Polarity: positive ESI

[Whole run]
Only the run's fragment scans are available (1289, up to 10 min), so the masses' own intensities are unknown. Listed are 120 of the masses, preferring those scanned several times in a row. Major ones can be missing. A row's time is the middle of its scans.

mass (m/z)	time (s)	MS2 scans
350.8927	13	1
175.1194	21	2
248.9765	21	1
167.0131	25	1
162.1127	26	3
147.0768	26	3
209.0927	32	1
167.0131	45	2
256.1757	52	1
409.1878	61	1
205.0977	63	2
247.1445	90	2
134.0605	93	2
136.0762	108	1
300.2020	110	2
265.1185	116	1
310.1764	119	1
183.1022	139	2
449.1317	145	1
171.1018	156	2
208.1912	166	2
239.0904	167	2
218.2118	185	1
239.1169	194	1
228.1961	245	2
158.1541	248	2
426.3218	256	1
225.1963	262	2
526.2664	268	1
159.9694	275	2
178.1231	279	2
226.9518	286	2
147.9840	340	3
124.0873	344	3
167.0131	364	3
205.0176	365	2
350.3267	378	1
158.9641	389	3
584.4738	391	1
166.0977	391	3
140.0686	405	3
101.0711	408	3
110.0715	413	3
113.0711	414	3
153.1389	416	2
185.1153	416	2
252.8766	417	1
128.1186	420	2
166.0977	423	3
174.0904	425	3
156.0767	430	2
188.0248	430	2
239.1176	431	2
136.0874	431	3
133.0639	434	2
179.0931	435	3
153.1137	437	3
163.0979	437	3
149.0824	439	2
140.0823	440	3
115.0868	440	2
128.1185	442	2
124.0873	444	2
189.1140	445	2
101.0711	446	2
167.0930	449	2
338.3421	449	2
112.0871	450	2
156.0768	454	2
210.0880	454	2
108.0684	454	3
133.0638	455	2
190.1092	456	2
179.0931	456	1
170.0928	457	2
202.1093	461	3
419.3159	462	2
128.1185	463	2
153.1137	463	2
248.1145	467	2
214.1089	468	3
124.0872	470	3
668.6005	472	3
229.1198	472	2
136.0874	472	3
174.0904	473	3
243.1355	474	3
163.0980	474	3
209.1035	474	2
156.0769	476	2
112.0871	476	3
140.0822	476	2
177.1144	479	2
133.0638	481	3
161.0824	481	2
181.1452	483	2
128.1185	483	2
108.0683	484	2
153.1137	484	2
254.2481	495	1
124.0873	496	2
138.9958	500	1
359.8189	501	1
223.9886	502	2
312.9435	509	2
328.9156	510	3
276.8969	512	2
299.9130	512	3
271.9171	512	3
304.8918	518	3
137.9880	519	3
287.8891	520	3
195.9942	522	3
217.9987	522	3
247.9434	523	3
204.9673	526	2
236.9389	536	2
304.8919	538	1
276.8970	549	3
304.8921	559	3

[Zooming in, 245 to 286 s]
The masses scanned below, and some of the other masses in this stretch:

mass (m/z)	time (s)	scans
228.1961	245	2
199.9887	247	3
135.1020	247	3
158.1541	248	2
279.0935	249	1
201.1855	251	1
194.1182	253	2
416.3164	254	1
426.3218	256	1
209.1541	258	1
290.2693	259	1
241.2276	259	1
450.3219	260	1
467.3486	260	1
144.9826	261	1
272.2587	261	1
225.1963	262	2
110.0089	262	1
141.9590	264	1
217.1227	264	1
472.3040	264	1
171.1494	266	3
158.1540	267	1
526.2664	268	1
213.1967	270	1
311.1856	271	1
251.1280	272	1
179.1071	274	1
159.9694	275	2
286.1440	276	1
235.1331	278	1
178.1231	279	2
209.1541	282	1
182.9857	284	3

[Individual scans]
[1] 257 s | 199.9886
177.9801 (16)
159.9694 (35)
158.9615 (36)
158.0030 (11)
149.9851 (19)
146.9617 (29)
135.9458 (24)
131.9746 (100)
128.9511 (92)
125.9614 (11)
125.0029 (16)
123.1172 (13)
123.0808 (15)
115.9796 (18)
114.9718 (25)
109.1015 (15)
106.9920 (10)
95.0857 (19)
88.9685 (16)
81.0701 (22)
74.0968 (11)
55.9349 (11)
Reads as inorganic or metal-containing ion. (p = 0.80)

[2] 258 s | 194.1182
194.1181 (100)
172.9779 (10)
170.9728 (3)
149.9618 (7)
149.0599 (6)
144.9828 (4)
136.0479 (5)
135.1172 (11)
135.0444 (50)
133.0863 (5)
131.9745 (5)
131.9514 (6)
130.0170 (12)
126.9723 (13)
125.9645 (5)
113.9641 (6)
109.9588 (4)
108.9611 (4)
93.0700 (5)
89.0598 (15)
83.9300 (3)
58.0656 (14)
Best ion formula, uncertain: C11H16NO2+. A better scan would help confirm this. (p = 0.88).
Fragment ions:
  58.0656: C3H8N+
  93.0700: C7H9+
  135.0444: C8H7O2+ (C3H9N lost)
  135.1172: C10H15+ (CHNO2 lost)
  149.0599: C9H9O2+ (C2H7N lost)
  194.1181: C11H16NO2+ (precursor)

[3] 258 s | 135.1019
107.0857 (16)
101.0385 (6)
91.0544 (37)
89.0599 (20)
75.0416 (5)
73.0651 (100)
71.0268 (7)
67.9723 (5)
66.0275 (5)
[M+H]+ of C6H14O3, probably 2-(2-Ethoxyethoxy)ethanol, CCOCCOCCO. (p = 0.81).
Chance of each structure for C6H14O3 [M+H]+:
  2-(2-Ethoxyethoxy)ethanol, CCOCCOCCO (0.81)
  other (0.19)
Fragment ions:
  73.0651: C4H9O+ (piece *CCOCC)
  89.0599: C4H9O2+ (C2H6O lost)

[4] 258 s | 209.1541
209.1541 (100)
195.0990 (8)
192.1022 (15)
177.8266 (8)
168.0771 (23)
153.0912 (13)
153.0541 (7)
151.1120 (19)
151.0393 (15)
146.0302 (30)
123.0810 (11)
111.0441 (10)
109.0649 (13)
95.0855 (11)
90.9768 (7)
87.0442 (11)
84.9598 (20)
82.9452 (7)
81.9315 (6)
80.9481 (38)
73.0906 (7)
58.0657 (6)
Best ion formula, uncertain: C13H21O2+. A better scan would help confirm this.

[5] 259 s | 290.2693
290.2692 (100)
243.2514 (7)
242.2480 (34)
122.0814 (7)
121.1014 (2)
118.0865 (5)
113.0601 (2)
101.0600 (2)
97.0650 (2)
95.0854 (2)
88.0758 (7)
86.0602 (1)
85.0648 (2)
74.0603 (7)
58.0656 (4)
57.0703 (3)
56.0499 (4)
C16H36NO3+; most likely C16H35NO3 as [M+H]+. No structure assigned. (p = 0.88).
Chance of each structure for C16H35NO3 [M+H]+:
  N,N-bis(2-hydroxyethyl)dodecan-1-amine oxide, CCCCCCCCCCCC[N+]([O-])(CCO)CCO (0.49)
  other (0.51)
Fragment ions:
  56.0499: C3H6N+
  57.0703: C4H9+
  58.0656: C3H8N+
  74.0603: C3H8NO+
  85.0648: C5H9O+
  86.0602: C4H8NO+
  88.0758: C4H10NO+
  95.0854: C7H11+
  97.0650: C6H9O+
  101.0600: C5H9O2+
  113.0601: C6H9O2+
  118.0865: C5H12NO2+
  121.1014: C9H13+
  122.0814: C4H12NO3+
  242.2480: C15H32NO+ (CH4O2 lost)
  290.2692: C16H36NO3+ (precursor)

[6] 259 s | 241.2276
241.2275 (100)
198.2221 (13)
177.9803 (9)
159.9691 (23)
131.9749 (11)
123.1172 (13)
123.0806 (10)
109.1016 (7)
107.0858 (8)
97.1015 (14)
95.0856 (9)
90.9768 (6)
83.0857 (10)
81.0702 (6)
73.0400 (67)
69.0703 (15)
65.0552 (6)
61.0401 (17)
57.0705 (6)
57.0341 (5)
Best ion formula, uncertain: C14H29N2O+. (p = 0.79).
Fragment ions:
  57.0341: C3H5O+
  57.0705: C4H9+
  69.0703: C5H9+
  73.0400: C2H5N2O+
  81.0702: C6H9+
  83.0857: C6H11+
  95.0856: C7H11+
  97.1015: C7H13+
  107.0858: C8H11+
  109.1016: C8H13+
  123.0806: C8H11O+
  123.1172: C9H15+
  198.2221: C13H28N+ (HNCO lost)
  241.2275: C14H29N2O+ (precursor)

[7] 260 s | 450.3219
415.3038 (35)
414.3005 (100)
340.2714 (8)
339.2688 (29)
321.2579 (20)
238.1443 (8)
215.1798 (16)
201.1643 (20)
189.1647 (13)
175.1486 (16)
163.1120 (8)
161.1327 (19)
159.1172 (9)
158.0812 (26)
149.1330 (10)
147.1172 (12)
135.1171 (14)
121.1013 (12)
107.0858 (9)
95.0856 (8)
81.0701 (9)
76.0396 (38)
Level 2: Glycoursodeoxycholic acid | C26H43NO5 | [M+H]+ | CC(CCC(=O)NCC(=O)O)C1CCC2C3C(O)CC4CC(O)CCC4(C)C3CCC12C A positional isomer or stereoisomer could give the same spectrum.
Fragment ions:
  76.0396: C2H6NO2+
  81.0701: C6H9+
  95.0856: C7H11+
  107.0858: C8H11+
  121.1013: C9H13+
  135.1171: C10H15+
  147.1172: C11H15+
  149.1330: C11H17+
  158.0812: C7H12NO3+ (piece *C(C)CCC(=O)NCC(=O)O)
  159.1172: C12H15+
  161.1327: C12H17+
  163.1120: C11H15O+
  175.1486: C13H19+
  189.1647: C14H21+
  201.1643: C15H21+
  215.1798: C16H23+
  238.1443: C13H20NO3+
  321.2579: C24H33+
  339.2688: C24H35O+
  414.3005: C26H40NO3+ (2 H2O lost)

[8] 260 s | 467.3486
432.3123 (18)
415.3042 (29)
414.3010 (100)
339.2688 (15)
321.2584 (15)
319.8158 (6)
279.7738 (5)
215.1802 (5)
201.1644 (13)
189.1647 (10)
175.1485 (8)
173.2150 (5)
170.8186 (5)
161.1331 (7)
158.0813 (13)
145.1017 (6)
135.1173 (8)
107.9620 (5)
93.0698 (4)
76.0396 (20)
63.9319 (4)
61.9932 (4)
Elutes with scan 7, and together they fit one molecule, C26H43NO5, as [M+H]+ there and [M+NH4]+ here. Likely Glycoursodeoxycholic acid, CC(CCC(=O)NCC(=O)O)C1CCC2C3C(O)CC4CC(O)CCC4(C)C3CCC12C or a close isomer (C26H43NO5, [M+NH4]+). (p = 0.80). Class: Steroids and steroid derivatives.
Fragment ions:
  76.0396: C2H6NO2+
  93.0698: C7H9+
  135.1173: C10H15+
  145.1017: C11H13+
  158.0813: C7H12NO3+
  161.1331: C12H17+
  175.1485: C13H19+
  189.1647: C14H21+
  201.1644: C15H21+
  215.1802: C16H23+
  321.2584: C24H33+
  339.2688: C24H35O+
  414.3010: C26H40NO3+ (2 H2O + NH3 lost)
  432.3123: C26H42NO4+ (H2O + NH3 lost)

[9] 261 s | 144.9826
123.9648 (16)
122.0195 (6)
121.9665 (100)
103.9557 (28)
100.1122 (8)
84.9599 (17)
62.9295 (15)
Reads as inorganic or metal-containing ion. (p = 0.80)

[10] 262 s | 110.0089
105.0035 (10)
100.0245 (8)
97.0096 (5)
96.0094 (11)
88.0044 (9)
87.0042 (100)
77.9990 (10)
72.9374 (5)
Reads as magnesium adduct ion (MgC3H4NO2+). (p = 0.94)

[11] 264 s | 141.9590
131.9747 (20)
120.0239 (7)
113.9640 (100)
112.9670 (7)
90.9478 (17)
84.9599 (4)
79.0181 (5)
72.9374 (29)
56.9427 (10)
Reads as inorganic or metal-containing ion. (p = 0.80)

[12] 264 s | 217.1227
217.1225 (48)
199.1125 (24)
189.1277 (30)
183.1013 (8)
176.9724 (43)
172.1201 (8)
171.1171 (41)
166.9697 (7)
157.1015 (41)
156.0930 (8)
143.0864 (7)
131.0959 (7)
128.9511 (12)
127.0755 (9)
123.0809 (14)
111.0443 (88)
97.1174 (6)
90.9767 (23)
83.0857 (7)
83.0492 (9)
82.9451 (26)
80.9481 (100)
Ion formula C14H17O2+; adduct and structure open. A better scan would help confirm this. (p = 0.97).
Fragment ions:
  83.0492: C5H7O+
  83.0857: C6H11+
  111.0443: C6H7O2+
  123.0809: C8H11O+ (C6H6O lost)
  127.0755: C7H11O2+ (C7H6 lost)
  143.0864: C11H11+ (C3H6O2 lost)
  157.1015: C12H13+ (C2H4O2 lost)
  171.1171: C13H15+ (CH2O2 lost)
  189.1277: C13H17O+ (CO lost)
  199.1125: C14H15O+ (H2O lost)
  217.1225: C14H17O2+ (precursor)

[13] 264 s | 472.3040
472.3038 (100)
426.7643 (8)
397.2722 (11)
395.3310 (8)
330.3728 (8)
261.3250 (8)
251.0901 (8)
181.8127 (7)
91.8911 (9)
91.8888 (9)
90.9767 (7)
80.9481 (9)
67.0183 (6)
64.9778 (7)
Elutes with scan 7, and together they fit one molecule, C26H43NO5, as [M+H]+ there and [M+Na]+ here. So this ion is probably C26H43NNaO5+.

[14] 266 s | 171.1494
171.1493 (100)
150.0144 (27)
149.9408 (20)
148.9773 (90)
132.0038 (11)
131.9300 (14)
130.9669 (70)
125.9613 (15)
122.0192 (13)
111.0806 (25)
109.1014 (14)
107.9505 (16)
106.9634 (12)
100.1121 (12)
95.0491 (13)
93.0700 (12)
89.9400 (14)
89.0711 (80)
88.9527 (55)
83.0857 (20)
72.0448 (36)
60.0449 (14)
Best ion formula, uncertain: C9H19N2O+. Much of the strong signal is not assigned to this ion.

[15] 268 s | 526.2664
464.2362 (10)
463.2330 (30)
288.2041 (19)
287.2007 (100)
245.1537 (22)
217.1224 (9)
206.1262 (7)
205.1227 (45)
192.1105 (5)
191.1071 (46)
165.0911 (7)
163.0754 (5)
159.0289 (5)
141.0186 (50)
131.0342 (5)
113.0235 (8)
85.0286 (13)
C26H40NO10+; most likely C26H36O10 as [M+NH4]+. No structure assigned. (p = 0.88).
Fragment ions:
  85.0286: C4H5O2+
  113.0235: C5H5O3+
  131.0342: C5H7O4+
  141.0186: C6H5O4+
  159.0289: C6H7O5+
  163.0754: C10H11O2+
  165.0911: C10H13O2+
  191.1071: C12H15O2+
  205.1227: C13H17O2+
  217.1224: C14H17O2+
  245.1537: C16H21O2+
  287.2007: C19H27O2+
  463.2330: C25H35O8+ (CH5NO2 lost)

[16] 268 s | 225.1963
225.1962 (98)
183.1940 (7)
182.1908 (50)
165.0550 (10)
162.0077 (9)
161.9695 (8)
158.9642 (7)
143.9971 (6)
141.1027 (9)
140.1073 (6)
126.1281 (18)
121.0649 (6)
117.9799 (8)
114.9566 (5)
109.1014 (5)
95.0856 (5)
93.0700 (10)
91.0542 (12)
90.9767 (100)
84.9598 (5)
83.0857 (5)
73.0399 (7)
Best ion formula, uncertain: C13H25N2O+. The call may need more than this one scan.

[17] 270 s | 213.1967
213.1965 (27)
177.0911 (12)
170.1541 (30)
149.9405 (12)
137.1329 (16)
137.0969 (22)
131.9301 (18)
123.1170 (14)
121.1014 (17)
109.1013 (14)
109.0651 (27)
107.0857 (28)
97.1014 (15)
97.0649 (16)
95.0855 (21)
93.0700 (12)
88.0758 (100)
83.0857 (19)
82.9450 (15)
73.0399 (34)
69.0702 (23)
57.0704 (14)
C12H25N2O+; most likely C12H24N2O as [M+H]+. No structure assigned. (p = 0.83).
Fragment ions:
  57.0704: C4H9+
  69.0702: C5H9+
  73.0399: C2H5N2O+
  83.0857: C6H11+
  88.0758: C4H10NO+
  93.0700: C7H9+
  95.0855: C7H11+
  97.0649: C6H9O+
  97.1014: C7H13+
  107.0857: C8H11+
  109.0651: C7H9O+
  109.1013: C8H13+
  121.1014: C9H13+
  123.1170: C9H15+ (C3H10N2O lost)
  137.1329: C10H17+ (C2H8N2O lost)
  170.1541: C10H20NO+ (C2H5N lost)
  213.1965: C12H25N2O+ (precursor)

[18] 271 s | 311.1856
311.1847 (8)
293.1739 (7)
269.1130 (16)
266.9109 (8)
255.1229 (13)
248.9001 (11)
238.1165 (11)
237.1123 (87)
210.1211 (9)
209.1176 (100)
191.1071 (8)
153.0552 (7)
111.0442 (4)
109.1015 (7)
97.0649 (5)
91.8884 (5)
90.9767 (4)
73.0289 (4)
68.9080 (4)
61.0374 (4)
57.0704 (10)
C17H27O5+; most likely C17H26O5 as [M+H]+. No structure assigned. A better scan would help confirm this. (p = 0.78).
Fragment ions:
  57.0704: C4H9+
  73.0289: C3H5O2+
  97.0649: C6H9O+
  109.1015: C8H13+
  111.0442: C6H7O2+
  153.0552: C8H9O3+
  191.1071: C12H15O2+
  209.1176: C12H17O3+
  237.1123: C13H17O4+ (C4H10O lost)
  255.1229: C13H19O5+ (C4H8 lost)
  311.1847: C17H27O5+ (precursor)

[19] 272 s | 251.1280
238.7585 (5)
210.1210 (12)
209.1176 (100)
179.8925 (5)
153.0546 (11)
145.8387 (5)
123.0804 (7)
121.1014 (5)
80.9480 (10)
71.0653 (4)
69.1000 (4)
Ion formula C14H19O4+; adduct and structure open. A better scan would help confirm this. (p = 0.94).
Chance of each structure for C14H20O5 [M+H-H2O]+:
  CCCCCc1oc(CCC(=O)O)c(C(=O)O)c1C (0.10)
  other (0.90)
Fragment ions:
  121.1014: C9H13+
  123.0804: C8H11O+
  153.0546: C8H9O3+ (C6H10O lost)
  209.1176: C12H17O3+ (C2H2O lost)

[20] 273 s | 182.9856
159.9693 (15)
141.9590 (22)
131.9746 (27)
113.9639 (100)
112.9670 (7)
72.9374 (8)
Reads as inorganic or metal-containing ion. (p = 0.80)

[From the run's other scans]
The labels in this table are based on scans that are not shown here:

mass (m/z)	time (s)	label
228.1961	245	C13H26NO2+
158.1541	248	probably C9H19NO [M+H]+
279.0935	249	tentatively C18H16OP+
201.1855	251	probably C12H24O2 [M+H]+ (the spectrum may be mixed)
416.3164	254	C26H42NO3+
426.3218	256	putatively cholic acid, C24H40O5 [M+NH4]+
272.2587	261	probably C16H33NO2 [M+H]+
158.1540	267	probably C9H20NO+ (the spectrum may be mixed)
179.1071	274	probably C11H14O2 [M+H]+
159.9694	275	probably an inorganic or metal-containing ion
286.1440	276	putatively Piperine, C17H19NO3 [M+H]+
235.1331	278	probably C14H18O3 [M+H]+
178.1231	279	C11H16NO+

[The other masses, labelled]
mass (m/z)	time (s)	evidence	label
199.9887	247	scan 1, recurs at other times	probably an inorganic or metal-containing ion (perhaps background, or a peak's tail)
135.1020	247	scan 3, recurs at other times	likely 2-(2-Ethoxyethoxy)ethanol, C6H14O3 [M+H]+, usually a lab contaminant (perhaps background, or a peak's tail)
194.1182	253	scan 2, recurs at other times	tentatively C11H16NO2+ (perhaps background, or a peak's tail)
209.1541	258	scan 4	tentatively C13H21O2+
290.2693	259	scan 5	probably C16H35NO3 [M+H]+
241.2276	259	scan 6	tentatively C14H29N2O+
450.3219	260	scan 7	putatively Glycoursodeoxycholic acid, C26H43NO5 [M+H]+
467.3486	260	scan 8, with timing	probably [M+NH4]+ of the molecule that gives 450.3219 (putatively Glycoursodeoxycholic acid)
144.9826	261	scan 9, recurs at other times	probably an inorganic or metal-containing ion (perhaps background, or a peak's tail)
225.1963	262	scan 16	tentatively C13H25N2O+
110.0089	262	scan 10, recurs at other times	probably a magnesium adduct ion (perhaps background, or a peak's tail)
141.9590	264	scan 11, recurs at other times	probably an inorganic or metal-containing ion (perhaps background, or a peak's tail)
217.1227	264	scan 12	probably C14H17O2+
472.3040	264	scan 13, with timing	probably [M+Na]+ of the molecule that gives 450.3219 (putatively Glycoursodeoxycholic acid)
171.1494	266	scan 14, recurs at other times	tentatively C9H19N2O+ (the spectrum may be mixed) (perhaps background, or a peak's tail)
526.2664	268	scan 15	probably C26H36O10 [M+NH4]+
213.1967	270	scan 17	probably C12H24N2O [M+H]+
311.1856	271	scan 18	probably C17H26O5 [M+H]+
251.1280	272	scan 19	probably C14H19O4+
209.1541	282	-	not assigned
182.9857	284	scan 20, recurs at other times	probably an inorganic or metal-containing ion (perhaps background, or a peak's tail)

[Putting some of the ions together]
- At 260 s, 3 masses probably come from one molecule, putatively Glycoursodeoxycholic acid (C26H43NO5): 450.3219 [M+H]+, 472.3040 [M+Na]+ and 467.3486 [M+NH4]+.